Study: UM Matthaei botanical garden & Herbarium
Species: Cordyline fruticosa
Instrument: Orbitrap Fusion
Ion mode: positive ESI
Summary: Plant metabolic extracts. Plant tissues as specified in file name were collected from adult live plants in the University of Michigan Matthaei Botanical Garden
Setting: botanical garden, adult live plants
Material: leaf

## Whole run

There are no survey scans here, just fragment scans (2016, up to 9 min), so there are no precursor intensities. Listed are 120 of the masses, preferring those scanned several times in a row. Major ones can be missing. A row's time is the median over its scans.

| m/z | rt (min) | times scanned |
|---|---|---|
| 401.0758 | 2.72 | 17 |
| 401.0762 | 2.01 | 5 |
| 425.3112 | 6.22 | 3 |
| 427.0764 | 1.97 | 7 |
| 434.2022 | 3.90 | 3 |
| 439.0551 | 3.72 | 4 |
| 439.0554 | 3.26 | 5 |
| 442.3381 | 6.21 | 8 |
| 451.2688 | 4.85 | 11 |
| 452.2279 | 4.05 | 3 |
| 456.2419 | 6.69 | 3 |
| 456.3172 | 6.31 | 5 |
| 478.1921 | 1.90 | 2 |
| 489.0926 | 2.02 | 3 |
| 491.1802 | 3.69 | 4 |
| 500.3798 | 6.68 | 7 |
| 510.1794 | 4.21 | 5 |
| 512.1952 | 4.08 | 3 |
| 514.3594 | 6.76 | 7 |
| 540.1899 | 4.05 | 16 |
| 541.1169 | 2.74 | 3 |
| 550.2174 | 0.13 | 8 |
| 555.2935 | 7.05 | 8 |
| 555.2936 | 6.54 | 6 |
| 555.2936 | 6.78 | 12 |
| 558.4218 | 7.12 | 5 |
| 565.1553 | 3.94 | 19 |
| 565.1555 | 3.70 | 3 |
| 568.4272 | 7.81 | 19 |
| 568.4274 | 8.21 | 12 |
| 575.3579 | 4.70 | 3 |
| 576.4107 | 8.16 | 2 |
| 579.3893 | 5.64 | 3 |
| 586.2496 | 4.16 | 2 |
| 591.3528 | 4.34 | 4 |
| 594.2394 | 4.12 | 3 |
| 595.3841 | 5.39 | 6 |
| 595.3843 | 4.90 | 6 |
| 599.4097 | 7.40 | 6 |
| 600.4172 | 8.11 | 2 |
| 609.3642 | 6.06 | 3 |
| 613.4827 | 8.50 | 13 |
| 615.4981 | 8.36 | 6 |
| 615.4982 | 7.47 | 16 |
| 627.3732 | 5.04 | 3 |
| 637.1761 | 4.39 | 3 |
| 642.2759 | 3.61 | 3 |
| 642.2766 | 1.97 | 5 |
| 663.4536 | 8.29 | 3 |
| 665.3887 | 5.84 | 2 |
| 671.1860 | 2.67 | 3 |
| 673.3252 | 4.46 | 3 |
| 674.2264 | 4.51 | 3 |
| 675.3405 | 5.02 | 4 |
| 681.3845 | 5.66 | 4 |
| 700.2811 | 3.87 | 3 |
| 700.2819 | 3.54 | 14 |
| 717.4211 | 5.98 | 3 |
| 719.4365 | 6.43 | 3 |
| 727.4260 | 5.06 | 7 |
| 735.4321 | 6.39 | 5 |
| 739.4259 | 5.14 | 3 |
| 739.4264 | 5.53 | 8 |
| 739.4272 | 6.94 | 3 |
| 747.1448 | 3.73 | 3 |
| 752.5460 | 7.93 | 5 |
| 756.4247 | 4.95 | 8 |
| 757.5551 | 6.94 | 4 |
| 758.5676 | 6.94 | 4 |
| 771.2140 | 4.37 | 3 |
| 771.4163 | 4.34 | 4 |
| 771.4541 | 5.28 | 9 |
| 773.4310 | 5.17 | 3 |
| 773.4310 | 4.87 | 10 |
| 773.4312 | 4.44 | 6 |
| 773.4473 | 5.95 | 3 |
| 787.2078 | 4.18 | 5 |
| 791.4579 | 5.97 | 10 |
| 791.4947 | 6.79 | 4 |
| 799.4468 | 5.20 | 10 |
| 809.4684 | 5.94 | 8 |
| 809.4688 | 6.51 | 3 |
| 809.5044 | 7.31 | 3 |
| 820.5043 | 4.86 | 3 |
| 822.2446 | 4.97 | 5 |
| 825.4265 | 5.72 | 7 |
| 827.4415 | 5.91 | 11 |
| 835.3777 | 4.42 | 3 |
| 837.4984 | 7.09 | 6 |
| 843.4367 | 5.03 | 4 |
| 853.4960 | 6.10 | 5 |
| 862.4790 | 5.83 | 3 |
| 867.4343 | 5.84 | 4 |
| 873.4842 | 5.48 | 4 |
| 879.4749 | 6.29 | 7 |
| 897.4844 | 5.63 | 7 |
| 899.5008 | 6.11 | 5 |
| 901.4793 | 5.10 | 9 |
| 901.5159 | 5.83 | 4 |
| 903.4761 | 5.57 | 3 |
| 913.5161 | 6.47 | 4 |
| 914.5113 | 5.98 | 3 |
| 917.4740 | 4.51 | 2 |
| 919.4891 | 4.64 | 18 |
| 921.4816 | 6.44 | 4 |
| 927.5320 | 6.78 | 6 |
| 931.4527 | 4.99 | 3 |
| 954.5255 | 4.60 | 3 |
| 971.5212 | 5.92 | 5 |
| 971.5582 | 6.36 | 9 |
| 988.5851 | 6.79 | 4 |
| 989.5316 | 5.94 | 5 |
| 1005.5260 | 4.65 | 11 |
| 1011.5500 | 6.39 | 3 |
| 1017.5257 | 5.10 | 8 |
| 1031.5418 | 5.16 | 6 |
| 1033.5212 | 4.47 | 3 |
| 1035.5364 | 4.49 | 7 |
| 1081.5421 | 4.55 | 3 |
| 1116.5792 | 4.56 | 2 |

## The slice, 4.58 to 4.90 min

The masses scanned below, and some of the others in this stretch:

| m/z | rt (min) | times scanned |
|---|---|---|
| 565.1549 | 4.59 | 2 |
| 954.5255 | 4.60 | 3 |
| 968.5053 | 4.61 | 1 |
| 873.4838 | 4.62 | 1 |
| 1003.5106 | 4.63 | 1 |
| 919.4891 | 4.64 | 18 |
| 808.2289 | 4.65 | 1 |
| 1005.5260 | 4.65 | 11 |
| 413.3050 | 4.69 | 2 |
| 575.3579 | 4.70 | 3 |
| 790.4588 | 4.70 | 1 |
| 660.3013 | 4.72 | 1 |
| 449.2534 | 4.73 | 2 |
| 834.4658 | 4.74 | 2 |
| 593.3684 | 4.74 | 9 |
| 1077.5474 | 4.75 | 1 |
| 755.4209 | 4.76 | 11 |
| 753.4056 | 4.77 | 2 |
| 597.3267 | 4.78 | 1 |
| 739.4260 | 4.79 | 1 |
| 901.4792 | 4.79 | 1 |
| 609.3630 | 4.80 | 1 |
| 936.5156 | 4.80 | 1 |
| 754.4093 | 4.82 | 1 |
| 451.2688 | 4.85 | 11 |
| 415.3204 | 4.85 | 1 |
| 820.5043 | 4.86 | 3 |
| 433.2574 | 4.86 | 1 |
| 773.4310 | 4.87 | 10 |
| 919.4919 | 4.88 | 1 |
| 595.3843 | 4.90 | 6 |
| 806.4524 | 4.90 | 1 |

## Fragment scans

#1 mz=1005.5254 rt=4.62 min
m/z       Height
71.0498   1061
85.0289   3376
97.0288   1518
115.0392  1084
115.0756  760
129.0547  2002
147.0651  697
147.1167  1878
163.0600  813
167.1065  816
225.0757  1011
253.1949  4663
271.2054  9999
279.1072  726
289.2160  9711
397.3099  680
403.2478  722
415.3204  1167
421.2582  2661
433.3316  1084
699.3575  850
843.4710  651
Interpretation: The ion is C49H81O21+. Class: Steroids and steroid derivatives.
Peaks:
71.0498 C4H7O+
85.0289 C4H5O2+
97.0288 C5H5O2+
115.0392 C5H7O3+
115.0756 C6H11O2+
129.0547 C6H9O3+
147.0651 C6H11O4+
147.1167 C11H15+
163.0600 C6H11O5+
167.1065 C10H15O2+
225.0757 C11H13O5+
253.1949 C19H25+
271.2054 C19H27O+
279.1072 C11H19O8+
289.2160 C19H29O2+
397.3099 C27H41O2+
403.2478 C24H35O5+
415.3204 C27H43O3+
421.2582 C24H37O6+
433.3316 C27H45O4+
699.3575 C35H55O14+
843.4710 C43H71O16+ (C6H10O5 lost)

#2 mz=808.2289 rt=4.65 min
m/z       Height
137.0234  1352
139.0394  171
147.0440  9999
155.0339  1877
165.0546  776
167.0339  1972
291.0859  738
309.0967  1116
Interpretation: Ion C36H42NO20+, likely [M+NH4]+ of C36H38O20; structure open.
Peaks:
137.0234 C7H5O3+
147.0440 C9H7O2+
155.0339 C7H7O4+
165.0546 C9H9O3+
167.0339 C8H7O4+
291.0859 C15H15O6+
309.0967 C15H17O7+

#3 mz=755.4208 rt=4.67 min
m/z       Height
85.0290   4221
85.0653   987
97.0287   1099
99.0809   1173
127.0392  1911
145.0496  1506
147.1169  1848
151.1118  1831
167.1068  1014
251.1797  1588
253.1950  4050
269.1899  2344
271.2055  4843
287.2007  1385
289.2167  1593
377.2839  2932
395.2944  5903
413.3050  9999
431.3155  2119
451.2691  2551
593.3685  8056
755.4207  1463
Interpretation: Tentatively CC(CCC1(O)OC2CC3C4CC=C5CC(OC6OC(CO)C(O)C(O)C6O)CC(O)C5(C)C4CCC3(C)C2C1C)COC1OC(CO)C(O)C(O)C1O or a related isomer (C39H64O15, [M+H-H2O]+). Class: Steroids and steroid derivatives.
Peaks:
85.0290 C4H5O2+
85.0653 C5H9O+
97.0287 C5H5O2+
99.0809 C6H11O+
145.0496 C6H9O4+
147.1169 C11H15+
151.1118 C10H15O+
167.1068 C10H15O2+
251.1797 C19H23+
253.1950 C19H25+
269.1899 C19H25O+
271.2055 C19H27O+
287.2007 C19H27O2+
289.2167 C19H29O2+
377.2839 C27H37O+
395.2944 C27H39O2+
413.3050 C27H41O3+
431.3155 C27H43O4+
451.2691 C25H39O7+
593.3685 C33H53O9+ (C6H10O5 lost)
755.4207 precursor

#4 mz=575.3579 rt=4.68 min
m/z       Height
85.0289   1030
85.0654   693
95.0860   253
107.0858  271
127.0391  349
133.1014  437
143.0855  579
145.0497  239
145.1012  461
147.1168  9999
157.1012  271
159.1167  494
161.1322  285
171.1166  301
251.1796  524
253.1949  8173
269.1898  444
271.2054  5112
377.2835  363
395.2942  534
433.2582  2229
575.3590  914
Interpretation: Tentatively C=C1CCC2(OC1)OC1CC3C4CC=C5CC(OC6OC(CO)C(O)C(O)C6O)CCC5(C)C4CCC3(C)C1C2C or a related isomer (C33H50O8, [M+H]+).
Possible structures for C33H50O8 [M+H]+ (probability):
C=C1CCC2(OC1)OC1CC3C4CC=C5CC(OC6OC(CO)C(O)C(O)C6O)CCC5(C)C4CCC3(C)C1C2C (18%)
other (82%)
Peaks:
85.0289 C4H5O2+
85.0654 C5H9O+
133.1014 C10H13+
143.0855 C11H11+
145.1012 C11H13+
147.1168 C11H15+
159.1167 C12H15+
251.1796 C19H23+
253.1949 C19H25+
269.1898 C19H25O+
271.2054 C19H27O+
395.2942 C27H39O2+ (C6H12O6 lost)
433.2582 C25H37O6+ (C8H14O2 lost)
575.3590 precursor

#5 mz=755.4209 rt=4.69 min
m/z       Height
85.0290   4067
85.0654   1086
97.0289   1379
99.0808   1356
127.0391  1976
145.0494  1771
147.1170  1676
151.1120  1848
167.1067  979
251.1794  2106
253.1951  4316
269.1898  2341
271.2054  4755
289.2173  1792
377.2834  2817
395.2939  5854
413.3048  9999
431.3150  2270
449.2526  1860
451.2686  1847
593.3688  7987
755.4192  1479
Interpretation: Tentatively CC(CCC1(O)OC2CC3C4CC=C5CC(OC6OC(CO)C(O)C(O)C6O)CC(O)C5(C)C4CCC3(C)C2C1C)COC1OC(CO)C(O)C(O)C1O or a related isomer (C39H64O15, [M+H-H2O]+). Class: Steroids and steroid derivatives.
Peaks:
85.0290 C4H5O2+
85.0654 C5H9O+
97.0289 C5H5O2+
99.0808 C6H11O+
145.0494 C6H9O4+
147.1170 C11H15+
151.1120 C10H15O+
167.1067 C10H15O2+
251.1794 C19H23+
253.1951 C19H25+
269.1898 C19H25O+
271.2054 C19H27O+
289.2173 C19H29O2+
377.2834 C27H37O+
395.2939 C27H39O2+
413.3048 C27H41O3+
431.3150 C27H43O4+
449.2526 C25H37O7+
451.2686 C25H39O7+
593.3688 C33H53O9+ (C6H10O5 lost)
755.4192 precursor

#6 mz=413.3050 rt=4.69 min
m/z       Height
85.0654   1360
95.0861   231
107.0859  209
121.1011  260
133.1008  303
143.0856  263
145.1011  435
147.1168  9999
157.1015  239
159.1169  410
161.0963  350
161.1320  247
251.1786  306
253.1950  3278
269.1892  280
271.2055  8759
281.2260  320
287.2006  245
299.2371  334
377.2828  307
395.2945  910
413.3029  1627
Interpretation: The ion is C27H41O3+. Class: Steroids and steroid derivatives.
Peaks:
85.0654 C5H9O+
145.1011 C11H13+
147.1168 C11H15+
159.1169 C12H15+
253.1950 C19H25+ (C8H16O3 lost)
271.2055 C19H27O+ (C8H14O2 lost)
395.2945 C27H39O2+ (H2O lost)
413.3029 precursor

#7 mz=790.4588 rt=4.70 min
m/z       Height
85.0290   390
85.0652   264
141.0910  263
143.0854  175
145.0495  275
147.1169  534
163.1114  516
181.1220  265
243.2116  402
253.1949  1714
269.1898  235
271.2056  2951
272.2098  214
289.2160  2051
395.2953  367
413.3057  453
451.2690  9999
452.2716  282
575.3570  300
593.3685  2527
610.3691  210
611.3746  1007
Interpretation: Ion C39H68NO15+, likely [M+NH4]+ of C39H64O15; structure open. Class: Steroids and steroid derivatives.
Peaks:
147.1169 C11H15+
163.1114 C11H15O+
243.2116 C18H27+
253.1949 C19H25+
271.2056 C19H27O+
289.2160 C19H29O2+
413.3057 C27H41O3+
451.2690 C25H39O7+
593.3685 C33H53O9+ (C6H15NO6 lost)

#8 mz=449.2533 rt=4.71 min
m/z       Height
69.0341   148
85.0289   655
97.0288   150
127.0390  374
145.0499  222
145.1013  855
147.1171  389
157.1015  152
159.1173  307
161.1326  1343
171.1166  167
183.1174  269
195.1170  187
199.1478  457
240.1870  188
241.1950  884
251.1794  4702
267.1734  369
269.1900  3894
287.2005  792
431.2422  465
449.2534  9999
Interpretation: The ion is C25H37O7+. Class: Steroids and steroid derivatives.
Peaks:
85.0289 C4H5O2+
145.0499 C6H9O4+
145.1013 C11H13+
147.1171 C11H15+
159.1173 C12H15+
161.1326 C12H17+
183.1174 C14H15+
199.1478 C15H19+
241.1950 C18H25+
251.1794 C19H23+ (C6H14O7 lost)
267.1734 C19H23O+ (C6H14O6 lost)
269.1900 C19H25O+ (C6H12O6 lost)
287.2005 C19H27O2+ (C6H10O5 lost)
431.2422 C25H35O6+ (H2O lost)
449.2534 precursor

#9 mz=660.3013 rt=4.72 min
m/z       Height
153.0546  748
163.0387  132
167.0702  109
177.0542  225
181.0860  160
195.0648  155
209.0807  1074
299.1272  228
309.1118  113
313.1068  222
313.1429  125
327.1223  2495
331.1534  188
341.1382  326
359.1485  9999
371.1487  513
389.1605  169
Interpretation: Ion C34H46NO12+, likely [M+NH4]+ of C34H42O12; structure open.
Peaks:
153.0546 C8H9O3+
209.0807 C11H13O4+
327.1223 C19H19O5+
359.1485 C20H23O6+
371.1487 C21H23O6+

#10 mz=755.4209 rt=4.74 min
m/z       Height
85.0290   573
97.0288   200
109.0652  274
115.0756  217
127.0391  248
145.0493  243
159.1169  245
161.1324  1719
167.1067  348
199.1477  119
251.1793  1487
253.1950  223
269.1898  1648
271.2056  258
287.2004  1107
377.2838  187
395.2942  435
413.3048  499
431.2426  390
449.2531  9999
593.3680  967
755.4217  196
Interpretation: Tentatively CC(CCC1(O)OC2CC3C4CC=C5CC(OC6OC(CO)C(O)C(O)C6O)CC(O)C5(C)C4CCC3(C)C2C1C)COC1OC(CO)C(O)C(O)C1O or a related isomer (C39H64O15, [M+H-H2O]+). Class: Steroids and steroid derivatives.
Peaks:
85.0290 C4H5O2+
161.1324 C12H17+
251.1793 C19H23+
269.1898 C19H25O+
287.2004 C19H27O2+
395.2942 C27H39O2+
413.3048 C27H41O3+
449.2531 C25H37O7+
593.3680 C33H53O9+ (C6H10O5 lost)
755.4217 precursor

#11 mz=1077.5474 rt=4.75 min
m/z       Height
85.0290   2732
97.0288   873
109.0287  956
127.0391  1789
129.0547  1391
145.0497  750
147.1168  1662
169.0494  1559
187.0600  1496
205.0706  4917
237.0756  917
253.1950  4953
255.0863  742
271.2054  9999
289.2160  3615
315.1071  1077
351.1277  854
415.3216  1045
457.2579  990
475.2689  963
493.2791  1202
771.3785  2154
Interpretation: Ion C52H85O23+, likely [M+H]+ of C52H84O23; structure open. Class: Steroids and steroid derivatives.
Peaks:
85.0290 C4H5O2+
97.0288 C5H5O2+
109.0287 C6H5O2+
129.0547 C6H9O3+
145.0497 C6H9O4+
147.1168 C11H15+
169.0494 C8H9O4+
187.0600 C8H11O5+
205.0706 C8H13O6+
237.0756 C12H13O5+
253.1950 C19H25+
255.0863 C12H15O6+
271.2054 C19H27O+
289.2160 C19H29O2+
315.1071 C14H19O8+
351.1277 C14H23O10+
415.3216 C27H43O3+
457.2579 C27H37O6+
475.2689 C27H39O7+
493.2791 C27H41O8+
771.3785 C38H59O16+

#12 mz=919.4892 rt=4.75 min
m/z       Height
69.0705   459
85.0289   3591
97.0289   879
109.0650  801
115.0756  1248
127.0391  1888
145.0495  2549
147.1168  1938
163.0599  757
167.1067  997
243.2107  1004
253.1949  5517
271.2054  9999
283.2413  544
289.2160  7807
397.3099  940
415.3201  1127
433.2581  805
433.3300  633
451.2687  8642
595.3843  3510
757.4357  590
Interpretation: The ion is C45H75O19+. Class: Steroids and steroid derivatives.
Possible structures for C45H74O19 [M+H]+ (probability):
CC(CCC1(O)OC2CC3C4CC=C5CC(OC6OC(CO)C(OC7OC(CO)C(O)C(O)C7O)C(O)C6O)CCC5(C)C4CCC3(C)C2C1C)COC1OC(CO)C(O)C(O)C1O (4%)
Melongoside O, CC(CCC1(O)OC2CC3C4CC=C5CC(OC6OC(CO)C(O)C(OC7OC(CO)C(O)C(O)C7O)C6O)CCC5(C)C4CCC3(C)C2C1C)COC1OC(CO)C(O)C(O)C1O (4%)
CC(CCC1(O)OC2CC3C4CC=C5CC(OC6OC(CO)C(O)C(O)C6OC6OC(CO)C(O)C(O)C6O)CCC5(C)C4CCC3(C)C2C1C)COC1OC(CO)C(O)C(O)C1O (3%)
other (89%)
Peaks:
69.0705 C5H9+
85.0289 C4H5O2+
97.0289 C5H5O2+
109.0650 C7H9O+
115.0756 C6H11O2+
145.0495 C6H9O4+
147.1168 C11H15+
163.0599 C6H11O5+
167.1067 C10H15O2+
243.2107 C18H27+
253.1949 C19H25+
271.2054 C19H27O+
283.2413 C21H31+
289.2160 C19H29O2+
397.3099 C27H41O2+
415.3201 C27H43O3+
433.2581 C25H37O6+
433.3300 C27H45O4+
451.2687 C25H39O7+
595.3843 C33H55O9+
757.4357 C39H65O14+ (C6H10O5 lost)

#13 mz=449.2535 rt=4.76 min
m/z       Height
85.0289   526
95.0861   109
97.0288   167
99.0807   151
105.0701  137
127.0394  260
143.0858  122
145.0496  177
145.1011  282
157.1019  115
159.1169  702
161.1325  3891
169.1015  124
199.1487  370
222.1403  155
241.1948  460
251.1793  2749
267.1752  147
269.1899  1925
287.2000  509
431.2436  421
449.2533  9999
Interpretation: The ion is C25H37O7+. Class: Steroids and steroid derivatives.
Peaks:
85.0289 C4H5O2+
97.0288 C5H5O2+
145.0496 C6H9O4+
145.1011 C11H13+
159.1169 C12H15+
161.1325 C12H17+
199.1487 C15H19+
241.1948 C18H25+
251.1793 C19H23+ (C6H14O7 lost)
269.1899 C19H25O+ (C6H12O6 lost)
287.2000 C19H27O2+ (C6H10O5 lost)
431.2436 C25H35O6+ (H2O lost)
449.2533 precursor

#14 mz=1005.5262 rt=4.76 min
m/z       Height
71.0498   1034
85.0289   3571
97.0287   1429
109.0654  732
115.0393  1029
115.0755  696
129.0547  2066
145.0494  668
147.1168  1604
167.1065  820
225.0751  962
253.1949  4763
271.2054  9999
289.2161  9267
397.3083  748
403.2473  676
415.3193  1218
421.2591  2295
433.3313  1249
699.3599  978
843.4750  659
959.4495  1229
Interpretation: The ion is C49H81O21+. Class: Steroids and steroid derivatives.
Peaks:
71.0498 C4H7O+
85.0289 C4H5O2+
97.0287 C5H5O2+
109.0654 C7H9O+
115.0393 C5H7O3+
115.0755 C6H11O2+
129.0547 C6H9O3+
145.0494 C6H9O4+
147.1168 C11H15+
167.1065 C10H15O2+
225.0751 C11H13O5+
253.1949 C19H25+
271.2054 C19H27O+
289.2161 C19H29O2+
403.2473 C24H35O5+
415.3193 C27H43O3+
421.2591 C24H37O6+
433.3313 C27H45O4+
699.3599 C35H55O14+
843.4750 C43H71O16+ (C6H10O5 lost)

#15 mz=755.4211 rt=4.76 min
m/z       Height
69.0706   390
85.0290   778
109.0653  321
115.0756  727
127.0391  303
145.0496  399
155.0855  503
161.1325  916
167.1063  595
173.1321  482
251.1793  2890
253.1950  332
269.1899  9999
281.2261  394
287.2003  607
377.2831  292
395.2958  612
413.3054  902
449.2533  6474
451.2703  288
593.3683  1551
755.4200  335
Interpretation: The ion is C39H63O14+. Class: Steroids and steroid derivatives.
Peaks:
85.0290 C4H5O2+
115.0756 C6H11O2+
155.0855 C12H11+
161.1325 C12H17+
167.1063 C10H15O2+
173.1321 C13H17+
251.1793 C19H23+
269.1899 C19H25O+
287.2003 C19H27O2+
395.2958 C27H39O2+
413.3054 C27H41O3+
449.2533 C25H37O7+
593.3683 C33H53O9+ (C6H10O5 lost)
755.4200 precursor

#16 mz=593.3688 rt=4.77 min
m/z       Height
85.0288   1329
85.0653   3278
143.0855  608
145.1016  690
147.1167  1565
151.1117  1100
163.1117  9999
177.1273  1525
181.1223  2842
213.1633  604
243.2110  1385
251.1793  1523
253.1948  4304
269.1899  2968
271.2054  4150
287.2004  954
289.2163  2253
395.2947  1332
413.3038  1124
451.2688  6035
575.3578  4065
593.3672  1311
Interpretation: Ion C33H53O9+, likely [M+H]+ of C33H52O9; structure open. Class: Steroids and steroid derivatives.
Peaks:
85.0288 C4H5O2+
85.0653 C5H9O+
143.0855 C11H11+
145.1016 C11H13+
147.1167 C11H15+
151.1117 C10H15O+
163.1117 C11H15O+
177.1273 C12H17O+
181.1223 C11H17O2+
213.1633 C16H21+
243.2110 C18H27+
251.1793 C19H23+
253.1948 C19H25+
269.1899 C19H25O+
271.2054 C19H27O+
287.2004 C19H27O2+
289.2163 C19H29O2+
395.2947 C27H39O2+ (C6H14O7 lost)
413.3038 C27H41O3+ (C6H12O6 lost)
451.2688 C25H39O7+ (C8H14O2 lost)
575.3578 C33H51O8+ (H2O lost)
593.3672 precursor

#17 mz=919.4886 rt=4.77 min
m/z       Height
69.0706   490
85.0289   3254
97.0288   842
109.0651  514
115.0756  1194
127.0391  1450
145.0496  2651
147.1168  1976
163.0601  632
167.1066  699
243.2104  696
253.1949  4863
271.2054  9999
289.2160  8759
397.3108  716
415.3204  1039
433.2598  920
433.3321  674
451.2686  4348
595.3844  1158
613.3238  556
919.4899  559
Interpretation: The ion is C45H75O19+. Class: Steroids and steroid derivatives.
Possible structures for C45H74O19 [M+H]+ (probability):
CC(CCC1(O)OC2CC3C4CC=C5CC(OC6OC(CO)C(OC7OC(CO)C(O)C(O)C7O)C(O)C6O)CCC5(C)C4CCC3(C)C2C1C)COC1OC(CO)C(O)C(O)C1O (4%)
Melongoside O, CC(CCC1(O)OC2CC3C4CC=C5CC(OC6OC(CO)C(O)C(OC7OC(CO)C(O)C(O)C7O)C6O)CCC5(C)C4CCC3(C)C2C1C)COC1OC(CO)C(O)C(O)C1O (4%)
CC(CCC1(O)OC2CC3C4CC=C5CC(OC6OC(CO)C(O)C(O)C6OC6OC(CO)C(O)C(O)C6O)CCC5(C)C4CCC3(C)C2C1C)COC1OC(CO)C(O)C(O)C1O (3%)
other (89%)
Peaks:
69.0706 C5H9+
85.0289 C4H5O2+
97.0288 C5H5O2+
109.0651 C7H9O+
115.0756 C6H11O2+
145.0496 C6H9O4+
147.1168 C11H15+
163.0601 C6H11O5+
167.1066 C10H15O2+
243.2104 C18H27+
253.1949 C19H25+
271.2054 C19H27O+
289.2160 C19H29O2+
397.3108 C27H41O2+
415.3204 C27H43O3+
433.2598 C25H37O6+
433.3321 C27H45O4+
451.2686 C25H39O7+
595.3844 C33H55O9+
613.3238 C31H49O12+
919.4899 precursor

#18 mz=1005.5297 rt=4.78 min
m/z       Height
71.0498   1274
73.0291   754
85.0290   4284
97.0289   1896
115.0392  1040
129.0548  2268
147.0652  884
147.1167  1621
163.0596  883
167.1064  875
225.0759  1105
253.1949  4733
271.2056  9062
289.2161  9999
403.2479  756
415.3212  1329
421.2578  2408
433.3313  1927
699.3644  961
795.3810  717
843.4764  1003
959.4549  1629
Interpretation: The ion is C49H81O21+. Class: Steroids and steroid derivatives.
Peaks:
71.0498 C4H7O+
73.0291 C3H5O2+
85.0290 C4H5O2+
97.0289 C5H5O2+
115.0392 C5H7O3+
129.0548 C6H9O3+
147.0652 C6H11O4+
147.1167 C11H15+
163.0596 C6H11O5+
167.1064 C10H15O2+
225.0759 C11H13O5+
253.1949 C19H25+
271.2056 C19H27O+
289.2161 C19H29O2+
403.2479 C24H35O5+
415.3212 C27H43O3+
421.2578 C24H37O6+
433.3313 C27H45O4+
699.3644 C28H59O19+
843.4764 C43H71O16+ (C6H10O5 lost)

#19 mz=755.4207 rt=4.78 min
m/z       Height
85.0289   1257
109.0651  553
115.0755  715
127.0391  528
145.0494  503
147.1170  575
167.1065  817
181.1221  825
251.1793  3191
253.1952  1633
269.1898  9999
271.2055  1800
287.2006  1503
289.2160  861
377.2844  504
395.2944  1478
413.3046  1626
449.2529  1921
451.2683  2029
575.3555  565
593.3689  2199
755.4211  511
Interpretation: The ion is C39H63O14+. Class: Steroids and steroid derivatives.
Peaks:
85.0289 C4H5O2+
109.0651 C7H9O+
115.0755 C6H11O2+
145.0494 C6H9O4+
147.1170 C11H15+
167.1065 C10H15O2+
181.1221 C11H17O2+
251.1793 C19H23+
253.1952 C19H25+
269.1898 C19H25O+
271.2055 C19H27O+
287.2006 C19H27O2+
289.2160 C19H29O2+
377.2844 C27H37O+
395.2944 C27H39O2+
413.3046 C27H41O3+
449.2529 C25H37O7+
451.2683 C25H39O7+
575.3555 C33H51O8+ (C6H12O6 lost)
593.3689 C33H53O9+ (C6H10O5 lost)
755.4211 precursor

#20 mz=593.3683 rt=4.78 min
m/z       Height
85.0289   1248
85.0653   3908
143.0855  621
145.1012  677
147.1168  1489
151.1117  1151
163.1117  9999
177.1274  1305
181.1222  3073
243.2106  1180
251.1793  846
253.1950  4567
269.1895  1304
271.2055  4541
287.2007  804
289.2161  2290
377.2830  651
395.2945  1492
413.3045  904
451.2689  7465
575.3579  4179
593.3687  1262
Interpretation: The ion is C33H53O9+. Class: Steroids and steroid derivatives.
Peaks:
85.0289 C4H5O2+
85.0653 C5H9O+
143.0855 C11H11+
145.1012 C11H13+
147.1168 C11H15+
151.1117 C10H15O+
163.1117 C11H15O+
177.1274 C12H17O+
181.1222 C11H17O2+
243.2106 C18H27+
251.1793 C19H23+
253.1950 C19H25+
269.1895 C19H25O+
271.2055 C19H27O+
287.2007 C19H27O2+
289.2161 C19H29O2+
395.2945 C27H39O2+ (C6H14O7 lost)
413.3045 C27H41O3+ (C6H12O6 lost)
451.2689 C25H39O7+ (C8H14O2 lost)
575.3579 C33H51O8+ (H2O lost)
593.3687 precursor

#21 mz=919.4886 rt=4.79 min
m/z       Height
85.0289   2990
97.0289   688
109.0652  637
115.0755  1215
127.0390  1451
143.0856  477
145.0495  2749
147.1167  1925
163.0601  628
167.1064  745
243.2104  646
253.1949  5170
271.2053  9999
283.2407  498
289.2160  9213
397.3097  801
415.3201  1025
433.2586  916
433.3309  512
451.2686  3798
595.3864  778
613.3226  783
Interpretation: The ion is C45H75O19+. Class: Steroids and steroid derivatives.
Possible structures for C45H74O19 [M+H]+ (probability):
CC(CCC1(O)OC2CC3C4CC=C5CC(OC6OC(CO)C(OC7OC(CO)C(O)C(O)C7O)C(O)C6O)CCC5(C)C4CCC3(C)C2C1C)COC1OC(CO)C(O)C(O)C1O (4%)
Melongoside O, CC(CCC1(O)OC2CC3C4CC=C5CC(OC6OC(CO)C(O)C(OC7OC(CO)C(O)C(O)C7O)C6O)CCC5(C)C4CCC3(C)C2C1C)COC1OC(CO)C(O)C(O)C1O (4%)
CC(CCC1(O)OC2CC3C4CC=C5CC(OC6OC(CO)C(O)C(O)C6OC6OC(CO)C(O)C(O)C6O)CCC5(C)C4CCC3(C)C2C1C)COC1OC(CO)C(O)C(O)C1O (3%)
other (89%)
Peaks:
85.0289 C4H5O2+
97.0289 C5H5O2+
109.0652 C7H9O+
115.0755 C6H11O2+
143.0856 C11H11+
145.0495 C6H9O4+
147.1167 C11H15+
163.0601 C6H11O5+
167.1064 C10H15O2+
243.2104 C18H27+
253.1949 C19H25+
271.2053 C19H27O+
289.2160 C19H29O2+
397.3097 C27H41O2+
415.3201 C27H43O3+
433.2586 C25H37O6+
433.3309 C27H45O4+
451.2686 C25H39O7+
595.3864 C33H55O9+
613.3226 C31H49O12+

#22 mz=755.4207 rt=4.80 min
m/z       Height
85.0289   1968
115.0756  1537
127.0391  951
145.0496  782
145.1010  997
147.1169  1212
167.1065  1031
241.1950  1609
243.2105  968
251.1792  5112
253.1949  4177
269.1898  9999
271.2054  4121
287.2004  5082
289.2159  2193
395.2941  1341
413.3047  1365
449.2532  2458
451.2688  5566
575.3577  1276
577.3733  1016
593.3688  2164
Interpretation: The ion is C39H63O14+. Class: Steroids and steroid derivatives.
Peaks:
85.0289 C4H5O2+
115.0756 C6H11O2+
145.0496 C6H9O4+
145.1010 C11H13+
147.1169 C11H15+
167.1065 C10H15O2+
241.1950 C18H25+
243.2105 C18H27+
251.1792 C19H23+
253.1949 C19H25+
269.1898 C19H25O+
271.2054 C19H27O+
287.2004 C19H27O2+
289.2159 C19H29O2+
395.2941 C27H39O2+
413.3047 C27H41O3+
449.2532 C25H37O7+
451.2688 C25H39O7+
575.3577 C33H51O8+ (C6H12O6 lost)
577.3733 C33H53O8+ (C6H10O6 lost)
593.3688 C33H53O9+ (C6H10O5 lost)

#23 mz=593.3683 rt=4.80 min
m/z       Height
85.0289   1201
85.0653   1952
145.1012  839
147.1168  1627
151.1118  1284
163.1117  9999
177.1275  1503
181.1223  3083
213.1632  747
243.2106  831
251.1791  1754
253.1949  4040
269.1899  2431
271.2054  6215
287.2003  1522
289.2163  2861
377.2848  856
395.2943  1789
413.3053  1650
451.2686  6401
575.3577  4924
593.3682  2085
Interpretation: The ion is C33H53O9+. Class: Steroids and steroid derivatives.
Peaks:
85.0289 C4H5O2+
85.0653 C5H9O+
145.1012 C11H13+
147.1168 C11H15+
151.1118 C10H15O+
163.1117 C11H15O+
177.1275 C12H17O+
181.1223 C11H17O2+
213.1632 C16H21+
243.2106 C18H27+
251.1791 C19H23+
253.1949 C19H25+
269.1899 C19H25O+
271.2054 C19H27O+
287.2003 C19H27O2+
289.2163 C19H29O2+
395.2943 C27H39O2+ (C6H14O7 lost)
413.3053 C27H41O3+ (C6H12O6 lost)
451.2686 C25H39O7+ (C8H14O2 lost)
575.3577 C33H51O8+ (H2O lost)
593.3682 precursor

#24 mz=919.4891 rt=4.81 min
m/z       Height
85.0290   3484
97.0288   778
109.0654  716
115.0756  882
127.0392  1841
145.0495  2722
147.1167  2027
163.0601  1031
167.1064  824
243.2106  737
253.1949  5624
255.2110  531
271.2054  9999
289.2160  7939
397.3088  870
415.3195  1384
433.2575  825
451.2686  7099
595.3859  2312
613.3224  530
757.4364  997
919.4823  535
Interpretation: The ion is C45H75O19+. Class: Steroids and steroid derivatives.
Possible structures for C45H74O19 [M+H]+ (probability):
CC(CCC1(O)OC2CC3C4CC=C5CC(OC6OC(CO)C(OC7OC(CO)C(O)C(O)C7O)C(O)C6O)CCC5(C)C4CCC3(C)C2C1C)COC1OC(CO)C(O)C(O)C1O (4%)
Melongoside O, CC(CCC1(O)OC2CC3C4CC=C5CC(OC6OC(CO)C(O)C(OC7OC(CO)C(O)C(O)C7O)C6O)CCC5(C)C4CCC3(C)C2C1C)COC1OC(CO)C(O)C(O)C1O (4%)
CC(CCC1(O)OC2CC3C4CC=C5CC(OC6OC(CO)C(O)C(O)C6OC6OC(CO)C(O)C(O)C6O)CCC5(C)C4CCC3(C)C2C1C)COC1OC(CO)C(O)C(O)C1O (3%)
other (89%)
Peaks:
85.0290 C4H5O2+
97.0288 C5H5O2+
109.0654 C7H9O+
115.0756 C6H11O2+
145.0495 C6H9O4+
147.1167 C11H15+
163.0601 C6H11O5+
167.1064 C10H15O2+
243.2106 C18H27+
253.1949 C19H25+
255.2110 C19H27+
271.2054 C19H27O+
289.2160 C19H29O2+
397.3088 C27H41O2+
415.3195 C27H43O3+
433.2575 C25H37O6+
451.2686 C25H39O7+
595.3859 C33H55O9+
613.3224 C31H49O12+
757.4364 C39H65O14+ (C6H10O5 lost)
919.4823 precursor

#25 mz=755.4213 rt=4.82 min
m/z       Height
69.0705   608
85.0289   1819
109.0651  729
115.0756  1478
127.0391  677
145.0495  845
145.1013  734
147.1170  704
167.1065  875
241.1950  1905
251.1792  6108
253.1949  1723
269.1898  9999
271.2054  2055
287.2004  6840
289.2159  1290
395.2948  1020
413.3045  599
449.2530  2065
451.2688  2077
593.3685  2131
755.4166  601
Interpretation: The ion is C39H63O14+. Class: Steroids and steroid derivatives.
Peaks:
69.0705 C5H9+
85.0289 C4H5O2+
109.0651 C7H9O+
115.0756 C6H11O2+
145.0495 C6H9O4+
145.1013 C11H13+
147.1170 C11H15+
167.1065 C10H15O2+
241.1950 C18H25+
251.1792 C19H23+
253.1949 C19H25+
269.1898 C19H25O+
271.2054 C19H27O+
287.2004 C19H27O2+
289.2159 C19H29O2+
395.2948 C27H39O2+
413.3045 C27H41O3+
449.2530 C25H37O7+
451.2688 C25H39O7+
593.3685 C33H53O9+ (C6H10O5 lost)
755.4166 precursor

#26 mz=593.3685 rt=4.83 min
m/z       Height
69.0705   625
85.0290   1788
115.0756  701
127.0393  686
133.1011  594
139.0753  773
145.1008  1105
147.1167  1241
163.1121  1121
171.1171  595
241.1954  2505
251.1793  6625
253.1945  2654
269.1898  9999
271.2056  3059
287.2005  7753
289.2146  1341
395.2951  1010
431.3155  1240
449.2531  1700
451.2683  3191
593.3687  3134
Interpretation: Ion C33H53O9+, likely [M+H]+ of C33H52O9; structure open.
Peaks:
69.0705 C5H9+
85.0290 C4H5O2+
115.0756 C6H11O2+
133.1011 C10H13+
139.0753 C8H11O2+
145.1008 C11H13+
147.1167 C11H15+
163.1121 C11H15O+
171.1171 C13H15+
241.1954 C18H25+
251.1793 C19H23+
253.1945 C19H25+
269.1898 C19H25O+
271.2056 C19H27O+
287.2005 C19H27O2+
395.2951 C27H39O2+ (C6H14O7 lost)
431.3155 C27H43O4+ (C6H10O5 lost)
449.2531 C25H37O7+ (C8H16O2 lost)
451.2683 C25H39O7+ (C8H14O2 lost)
593.3687 precursor

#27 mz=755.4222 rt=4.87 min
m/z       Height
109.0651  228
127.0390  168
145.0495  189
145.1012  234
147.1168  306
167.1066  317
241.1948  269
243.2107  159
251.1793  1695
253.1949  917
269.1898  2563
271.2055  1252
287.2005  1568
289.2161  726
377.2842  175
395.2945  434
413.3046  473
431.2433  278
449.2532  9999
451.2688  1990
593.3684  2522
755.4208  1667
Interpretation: Tentatively CC(CCC1(O)OC2CC3C4CC=C5CC(OC6OC(CO)C(O)C(O)C6O)CC(O)C5(C)C4CCC3(C)C2C1C)COC1OC(CO)C(O)C(O)C1O or a related isomer (C39H64O15, [M+H-H2O]+). Class: Steroids and steroid derivatives.
Peaks:
251.1793 C19H23+
253.1949 C19H25+
269.1898 C19H25O+
271.2055 C19H27O+
287.2005 C19H27O2+
289.2161 C19H29O2+
395.2945 C27H39O2+
413.3046 C27H41O3+
449.2532 C25H37O7+
451.2688 C25H39O7+
593.3684 C33H53O9+ (C6H10O5 lost)
755.4208 precursor

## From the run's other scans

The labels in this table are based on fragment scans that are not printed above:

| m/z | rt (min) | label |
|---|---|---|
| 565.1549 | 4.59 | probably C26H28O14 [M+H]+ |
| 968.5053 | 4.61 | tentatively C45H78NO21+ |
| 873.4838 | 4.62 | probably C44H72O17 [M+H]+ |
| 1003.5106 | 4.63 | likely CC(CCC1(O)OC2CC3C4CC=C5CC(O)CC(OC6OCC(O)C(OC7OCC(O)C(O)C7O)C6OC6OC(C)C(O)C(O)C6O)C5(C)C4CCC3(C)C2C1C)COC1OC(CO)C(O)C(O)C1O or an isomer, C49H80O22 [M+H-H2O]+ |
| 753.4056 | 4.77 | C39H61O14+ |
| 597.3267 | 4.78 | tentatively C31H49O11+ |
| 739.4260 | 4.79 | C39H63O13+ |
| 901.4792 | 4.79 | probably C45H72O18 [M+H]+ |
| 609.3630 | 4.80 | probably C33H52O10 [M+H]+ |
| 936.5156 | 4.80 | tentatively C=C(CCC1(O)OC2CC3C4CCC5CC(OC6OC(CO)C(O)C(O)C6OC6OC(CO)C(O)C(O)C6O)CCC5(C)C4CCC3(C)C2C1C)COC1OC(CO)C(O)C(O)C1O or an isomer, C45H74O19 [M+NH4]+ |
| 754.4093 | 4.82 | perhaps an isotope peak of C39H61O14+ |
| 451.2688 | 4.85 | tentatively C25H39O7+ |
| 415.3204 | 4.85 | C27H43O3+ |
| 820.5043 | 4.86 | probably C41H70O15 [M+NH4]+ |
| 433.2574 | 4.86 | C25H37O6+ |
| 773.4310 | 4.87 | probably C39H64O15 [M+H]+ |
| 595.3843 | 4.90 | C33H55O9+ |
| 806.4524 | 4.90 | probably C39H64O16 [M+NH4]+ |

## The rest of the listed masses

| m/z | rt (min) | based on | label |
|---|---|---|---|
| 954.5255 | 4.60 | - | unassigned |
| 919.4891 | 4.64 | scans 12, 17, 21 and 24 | C45H75O19+ |
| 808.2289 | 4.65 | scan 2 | probably C36H38O20 [M+NH4]+ |
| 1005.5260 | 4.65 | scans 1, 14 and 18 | C49H81O21+ |
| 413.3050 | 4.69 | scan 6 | C27H41O3+ |
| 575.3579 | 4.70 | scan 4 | tentatively C=C1CCC2(OC1)OC1CC3C4CC=C5CC(OC6OC(CO)C(O)C(O)C6O)CCC5(C)C4CCC3(C)C1C2C or an isomer, C33H50O8 [M+H]+ |
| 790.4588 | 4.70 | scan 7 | probably C39H64O15 [M+NH4]+ |
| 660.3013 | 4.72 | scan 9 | probably C34H42O12 [M+NH4]+ |
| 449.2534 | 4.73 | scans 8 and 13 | C25H37O7+ |
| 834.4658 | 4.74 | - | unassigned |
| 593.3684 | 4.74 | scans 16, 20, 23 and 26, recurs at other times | probably C33H52O9 [M+H]+ (perhaps background, or a peak's tail) |
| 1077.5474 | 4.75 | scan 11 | probably C52H84O23 [M+H]+ |
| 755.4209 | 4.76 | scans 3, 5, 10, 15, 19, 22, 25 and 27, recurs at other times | tentatively CC(CCC1(O)OC2CC3C4CC=C5CC(OC6OC(CO)C(O)C(O)C6O)CC(O)C5(C)C4CCC3(C)C2C1C)COC1OC(CO)C(O)C(O)C1O or an isomer, C39H64O15 [M+H-H2O]+ (perhaps background, or a peak's tail) |
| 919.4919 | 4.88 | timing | probably [M+H]+ of the molecule that gives 936.5156 (C45H74O19) |

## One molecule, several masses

- At 4.80 min, 2 masses probably come from one molecule, tentatively C=C(CCC1(O)OC2CC3C4CCC5CC(OC6OC(CO)C(O)C(O)C6OC6OC(CO)C(O)C(O)C6O)CCC5(C)C4CCC3(C)C2C1C)COC1OC(CO)C(O)C(O)C1O or an isomer (C45H74O19): 936.5156 [M+NH4]+ and 919.4919 [M+H]+.